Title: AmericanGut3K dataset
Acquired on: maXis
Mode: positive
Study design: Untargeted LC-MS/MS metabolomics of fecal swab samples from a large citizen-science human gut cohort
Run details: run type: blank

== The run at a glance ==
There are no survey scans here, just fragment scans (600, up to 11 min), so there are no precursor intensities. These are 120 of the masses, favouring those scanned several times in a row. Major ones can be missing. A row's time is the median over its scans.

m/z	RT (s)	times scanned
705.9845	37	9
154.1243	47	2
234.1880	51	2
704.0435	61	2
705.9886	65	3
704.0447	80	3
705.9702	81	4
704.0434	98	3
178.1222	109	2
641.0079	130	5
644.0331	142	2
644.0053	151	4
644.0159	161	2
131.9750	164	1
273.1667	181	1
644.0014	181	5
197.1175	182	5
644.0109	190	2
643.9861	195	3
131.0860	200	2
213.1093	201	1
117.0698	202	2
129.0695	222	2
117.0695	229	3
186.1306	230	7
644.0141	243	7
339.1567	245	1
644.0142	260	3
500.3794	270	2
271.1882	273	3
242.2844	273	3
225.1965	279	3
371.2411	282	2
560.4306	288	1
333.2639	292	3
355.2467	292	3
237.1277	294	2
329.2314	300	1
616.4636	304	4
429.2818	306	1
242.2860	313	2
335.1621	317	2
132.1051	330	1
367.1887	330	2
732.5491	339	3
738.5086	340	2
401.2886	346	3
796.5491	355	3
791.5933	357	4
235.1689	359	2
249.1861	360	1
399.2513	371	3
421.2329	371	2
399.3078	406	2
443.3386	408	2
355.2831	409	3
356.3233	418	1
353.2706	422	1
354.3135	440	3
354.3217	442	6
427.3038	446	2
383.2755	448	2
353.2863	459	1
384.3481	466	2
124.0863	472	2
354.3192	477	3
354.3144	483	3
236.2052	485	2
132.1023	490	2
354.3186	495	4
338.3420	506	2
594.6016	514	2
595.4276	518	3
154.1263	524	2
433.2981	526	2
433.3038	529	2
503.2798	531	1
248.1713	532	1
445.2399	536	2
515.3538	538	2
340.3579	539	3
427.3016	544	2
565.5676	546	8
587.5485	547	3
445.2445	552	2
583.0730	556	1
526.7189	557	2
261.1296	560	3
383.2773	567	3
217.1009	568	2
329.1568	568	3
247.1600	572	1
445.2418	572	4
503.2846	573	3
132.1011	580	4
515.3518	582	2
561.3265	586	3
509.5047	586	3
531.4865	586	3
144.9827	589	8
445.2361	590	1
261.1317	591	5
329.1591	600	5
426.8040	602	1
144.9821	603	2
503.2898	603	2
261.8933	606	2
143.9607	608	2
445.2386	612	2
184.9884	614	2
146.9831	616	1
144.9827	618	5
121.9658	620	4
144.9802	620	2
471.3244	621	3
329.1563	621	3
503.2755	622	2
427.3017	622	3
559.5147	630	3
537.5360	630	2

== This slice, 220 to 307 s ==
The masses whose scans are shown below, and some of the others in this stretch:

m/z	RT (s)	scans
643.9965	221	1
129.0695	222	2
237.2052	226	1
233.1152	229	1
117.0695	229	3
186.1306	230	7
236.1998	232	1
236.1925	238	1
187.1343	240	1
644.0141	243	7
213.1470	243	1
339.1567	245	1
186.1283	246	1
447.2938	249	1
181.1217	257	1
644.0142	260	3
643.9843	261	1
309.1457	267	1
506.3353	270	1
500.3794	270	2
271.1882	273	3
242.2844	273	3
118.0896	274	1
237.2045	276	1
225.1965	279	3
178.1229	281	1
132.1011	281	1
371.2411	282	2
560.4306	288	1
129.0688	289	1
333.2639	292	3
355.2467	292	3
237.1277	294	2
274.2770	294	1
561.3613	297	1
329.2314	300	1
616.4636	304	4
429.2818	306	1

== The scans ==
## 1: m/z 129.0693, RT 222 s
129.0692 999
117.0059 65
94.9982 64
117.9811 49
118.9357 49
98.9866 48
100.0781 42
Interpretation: Ion formula probably C10H9+. This scan alone may not settle the call.

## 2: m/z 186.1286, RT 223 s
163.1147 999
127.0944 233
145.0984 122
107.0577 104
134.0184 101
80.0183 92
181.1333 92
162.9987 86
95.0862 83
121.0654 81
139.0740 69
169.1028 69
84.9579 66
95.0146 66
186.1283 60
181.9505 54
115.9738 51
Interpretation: No confident formula. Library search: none.

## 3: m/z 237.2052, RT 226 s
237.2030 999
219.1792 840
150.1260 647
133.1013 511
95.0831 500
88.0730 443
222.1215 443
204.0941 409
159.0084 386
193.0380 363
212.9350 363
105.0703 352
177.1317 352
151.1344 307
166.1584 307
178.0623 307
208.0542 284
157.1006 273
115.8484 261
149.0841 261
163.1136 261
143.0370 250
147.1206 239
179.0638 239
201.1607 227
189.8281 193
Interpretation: By mass alone: 166.1584 C11H20N+. No confident formula. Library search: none.

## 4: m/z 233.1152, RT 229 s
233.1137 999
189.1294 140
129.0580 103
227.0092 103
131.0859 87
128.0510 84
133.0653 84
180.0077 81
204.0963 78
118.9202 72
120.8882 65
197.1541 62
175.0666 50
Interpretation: Ion formula probably C12H18NaO3+. Another ion of the same compound would help confirm this.

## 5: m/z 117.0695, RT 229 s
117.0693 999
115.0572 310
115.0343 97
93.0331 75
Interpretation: Ion formula probably C9H9+.

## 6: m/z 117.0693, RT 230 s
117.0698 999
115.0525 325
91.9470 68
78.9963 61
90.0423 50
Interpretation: The ion is C9H9+. This scan alone may not settle the call.

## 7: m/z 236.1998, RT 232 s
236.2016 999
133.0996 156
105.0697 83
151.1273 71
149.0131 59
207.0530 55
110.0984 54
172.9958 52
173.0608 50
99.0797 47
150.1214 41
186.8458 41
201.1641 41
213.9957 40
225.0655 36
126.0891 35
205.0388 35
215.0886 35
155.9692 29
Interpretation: Ion formula probably C15H26NO+. This scan alone may not settle the call.

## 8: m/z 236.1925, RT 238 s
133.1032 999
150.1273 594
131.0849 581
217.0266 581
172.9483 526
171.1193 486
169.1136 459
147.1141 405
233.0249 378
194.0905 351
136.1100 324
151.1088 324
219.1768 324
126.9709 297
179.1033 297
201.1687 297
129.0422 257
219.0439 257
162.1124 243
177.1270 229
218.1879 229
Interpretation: No confident formula. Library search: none.

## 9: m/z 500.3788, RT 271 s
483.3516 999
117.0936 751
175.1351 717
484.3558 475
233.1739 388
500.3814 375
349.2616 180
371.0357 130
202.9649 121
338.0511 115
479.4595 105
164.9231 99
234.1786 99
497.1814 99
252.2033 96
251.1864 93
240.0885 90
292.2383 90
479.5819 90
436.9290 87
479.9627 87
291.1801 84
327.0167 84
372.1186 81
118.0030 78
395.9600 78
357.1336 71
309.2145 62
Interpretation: Ion formula probably C24H54NO9+. This scan alone may not settle the call. Confidence 0.74.
Fragment ions: 175.1351 C12H17N+•; 233.1739 C12H25O4+; 483.3516 C24H51O9+ (loss of NH3); 500.3814 precursor

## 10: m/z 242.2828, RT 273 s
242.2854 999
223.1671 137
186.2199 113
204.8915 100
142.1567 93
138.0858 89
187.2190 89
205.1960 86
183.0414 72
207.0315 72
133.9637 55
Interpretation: The ion is C16H36N+. This scan alone may not settle the call.

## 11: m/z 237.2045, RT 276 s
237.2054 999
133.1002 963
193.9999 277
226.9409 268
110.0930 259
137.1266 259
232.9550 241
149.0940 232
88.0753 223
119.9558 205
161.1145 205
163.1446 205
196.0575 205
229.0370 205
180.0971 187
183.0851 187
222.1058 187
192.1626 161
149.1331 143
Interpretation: No confident formula. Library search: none.

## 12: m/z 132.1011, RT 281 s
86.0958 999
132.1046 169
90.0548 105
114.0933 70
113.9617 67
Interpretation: Likely formula C6H13NO2 ([M+H]+, ion C6H14NO2+). Confidence 0.99. Class: Carboxylic acids and derivatives.
Fragment ions: 86.0958 C5H12N+ (loss of CH2O2); 90.0548 C3H8NO2+ (loss of C3H6)
Candidates for C6H13NO2 [M+H]+, with the chance of each: Leucine, CC(C)CC(N)C(=O)O (25%); 2-(propylamino)propanoic acid, CCCNC(C)C(=O)O (4%); 2-(propan-2-ylamino)propanoic acid, CC(C)NC(C)C(=O)O (4%); none of these (67%)

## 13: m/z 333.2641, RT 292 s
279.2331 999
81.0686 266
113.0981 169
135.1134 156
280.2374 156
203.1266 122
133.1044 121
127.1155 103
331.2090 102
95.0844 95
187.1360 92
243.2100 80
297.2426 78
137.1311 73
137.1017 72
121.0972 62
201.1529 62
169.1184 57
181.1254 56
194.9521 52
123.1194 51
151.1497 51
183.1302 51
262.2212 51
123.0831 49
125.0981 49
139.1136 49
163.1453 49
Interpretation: The ion is C18H37O5+. This scan alone may not settle the call.

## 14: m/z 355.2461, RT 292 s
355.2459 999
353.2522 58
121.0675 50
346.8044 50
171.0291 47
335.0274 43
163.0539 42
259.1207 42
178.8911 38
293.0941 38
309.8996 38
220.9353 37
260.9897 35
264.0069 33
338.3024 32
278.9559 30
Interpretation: Ion formula probably C18H36NaO5+. Another ion of the same compound would help confirm this.

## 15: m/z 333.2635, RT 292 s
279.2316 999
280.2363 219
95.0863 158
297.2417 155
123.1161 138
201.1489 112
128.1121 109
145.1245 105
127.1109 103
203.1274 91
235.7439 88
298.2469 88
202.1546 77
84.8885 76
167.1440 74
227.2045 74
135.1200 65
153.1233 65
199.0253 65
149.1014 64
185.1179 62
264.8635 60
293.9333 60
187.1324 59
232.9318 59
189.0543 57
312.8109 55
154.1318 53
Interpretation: Likely formula C18H36O5 ([M+H]+, ion C18H37O5+). Confidence 0.81. Class: Fatty Acyls.
Fragment ions: 95.0863 C7H11+; 123.1161 C9H15+; 127.1109 C8H15O+; 187.1324 C10H19O3+; 201.1489 C11H21O3+; 203.1274 C10H19O4+; 279.2316 C18H31O2+ (loss of 3 H2O); 297.2417 C18H33O3+ (loss of 2 H2O)
Candidates for C18H36O5 [M+H]+, with the chance of each: Isophloionolic acid, O=C(O)CCCCCCCC(O)C(O)CCCCCCCCO (4%); 9,10,13-trihydroxystearic acid, CCCCCC(O)CCC(O)C(O)CCCCCCCC(=O)O (4%); 9,10,12-trihydroxyoctadecanoic acid, CCCCCCC(O)CC(O)C(O)CCCCCCCC(=O)O (3%); none of these (89%)

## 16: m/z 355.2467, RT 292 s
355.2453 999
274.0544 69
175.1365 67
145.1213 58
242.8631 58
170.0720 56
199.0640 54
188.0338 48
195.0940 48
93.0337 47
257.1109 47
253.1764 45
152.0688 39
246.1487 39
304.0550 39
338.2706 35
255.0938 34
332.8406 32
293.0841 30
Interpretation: Comes out with scan 15, and the two masses fit one molecule, C18H36O5, as [M+H]+ there and [M+Na]+ here. The ion is then C18H36NaO5+.

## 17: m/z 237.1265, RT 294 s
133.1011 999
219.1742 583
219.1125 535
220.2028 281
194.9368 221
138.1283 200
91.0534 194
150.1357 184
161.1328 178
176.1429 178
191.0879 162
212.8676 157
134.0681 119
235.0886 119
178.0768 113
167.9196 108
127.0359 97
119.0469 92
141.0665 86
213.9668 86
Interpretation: Ion formula probably C17H17O+. This scan alone may not settle the call.

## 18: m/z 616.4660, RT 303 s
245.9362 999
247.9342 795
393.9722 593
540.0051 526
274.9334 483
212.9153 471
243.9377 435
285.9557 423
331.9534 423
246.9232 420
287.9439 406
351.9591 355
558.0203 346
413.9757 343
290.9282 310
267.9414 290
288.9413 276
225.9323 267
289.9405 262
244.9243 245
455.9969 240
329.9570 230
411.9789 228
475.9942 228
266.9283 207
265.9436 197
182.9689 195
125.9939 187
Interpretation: Ion formula probably C30H66NO11+. This scan alone may not settle the call. Much of the strong signal is not assigned to this ion.

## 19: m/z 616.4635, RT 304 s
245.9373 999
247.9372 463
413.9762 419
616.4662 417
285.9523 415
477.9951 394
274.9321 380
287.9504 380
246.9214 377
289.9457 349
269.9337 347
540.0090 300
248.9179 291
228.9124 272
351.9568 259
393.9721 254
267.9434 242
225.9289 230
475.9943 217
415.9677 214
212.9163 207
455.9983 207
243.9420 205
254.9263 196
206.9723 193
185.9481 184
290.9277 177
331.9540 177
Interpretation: Ion formula probably C30H66NO11+. This scan alone may not settle the call. Much of the strong signal is not assigned to this ion.

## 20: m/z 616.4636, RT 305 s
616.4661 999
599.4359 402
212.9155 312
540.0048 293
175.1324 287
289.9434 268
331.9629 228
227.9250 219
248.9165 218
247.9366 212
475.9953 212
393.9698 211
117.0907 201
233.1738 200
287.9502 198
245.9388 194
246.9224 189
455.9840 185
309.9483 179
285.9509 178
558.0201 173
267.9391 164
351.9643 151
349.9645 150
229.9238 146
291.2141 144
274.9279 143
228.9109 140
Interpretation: Ion formula probably C30H66NO11+. This scan alone may not settle the call. Much of the strong signal is not assigned to this ion.

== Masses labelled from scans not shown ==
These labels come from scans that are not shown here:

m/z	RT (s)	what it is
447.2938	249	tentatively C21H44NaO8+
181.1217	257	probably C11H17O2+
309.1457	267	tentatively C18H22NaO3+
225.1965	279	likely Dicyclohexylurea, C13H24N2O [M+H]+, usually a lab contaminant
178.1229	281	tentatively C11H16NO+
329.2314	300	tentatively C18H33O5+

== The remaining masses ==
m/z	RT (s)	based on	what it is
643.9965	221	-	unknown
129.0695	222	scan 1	tentatively C10H9+
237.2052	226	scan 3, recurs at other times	unknown (perhaps background, or a peak's tail)
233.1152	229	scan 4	tentatively C12H18NaO3+
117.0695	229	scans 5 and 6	tentatively C9H9+
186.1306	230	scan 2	unknown
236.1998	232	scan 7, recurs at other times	tentatively C15H26NO+ (perhaps background, or a peak's tail)
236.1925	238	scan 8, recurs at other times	unknown (perhaps background, or a peak's tail)
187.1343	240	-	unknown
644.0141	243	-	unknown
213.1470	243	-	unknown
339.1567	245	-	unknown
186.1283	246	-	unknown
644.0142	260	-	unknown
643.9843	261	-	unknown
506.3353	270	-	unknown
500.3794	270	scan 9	tentatively C24H54NO9+
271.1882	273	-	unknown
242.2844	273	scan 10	probably C16H36N+
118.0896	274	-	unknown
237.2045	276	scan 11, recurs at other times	unknown (perhaps background, or a peak's tail)
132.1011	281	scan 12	probably C6H13NO2 [M+H]+
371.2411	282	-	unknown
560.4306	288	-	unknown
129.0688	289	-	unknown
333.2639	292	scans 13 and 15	probably C18H36O5 [M+H]+
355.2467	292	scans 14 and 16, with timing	probably [M+Na]+ of the molecule that gives 333.2639 (C18H36O5)
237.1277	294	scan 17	tentatively C17H17O+
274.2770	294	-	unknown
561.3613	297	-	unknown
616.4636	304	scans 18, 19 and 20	tentatively C30H66NO11+ (the spectrum may be mixed)
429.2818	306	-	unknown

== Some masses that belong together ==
- At 292 s, 2 masses probably come from one molecule, C18H36O5: 333.2639 [M+H]+ and 355.2467 [M+Na]+.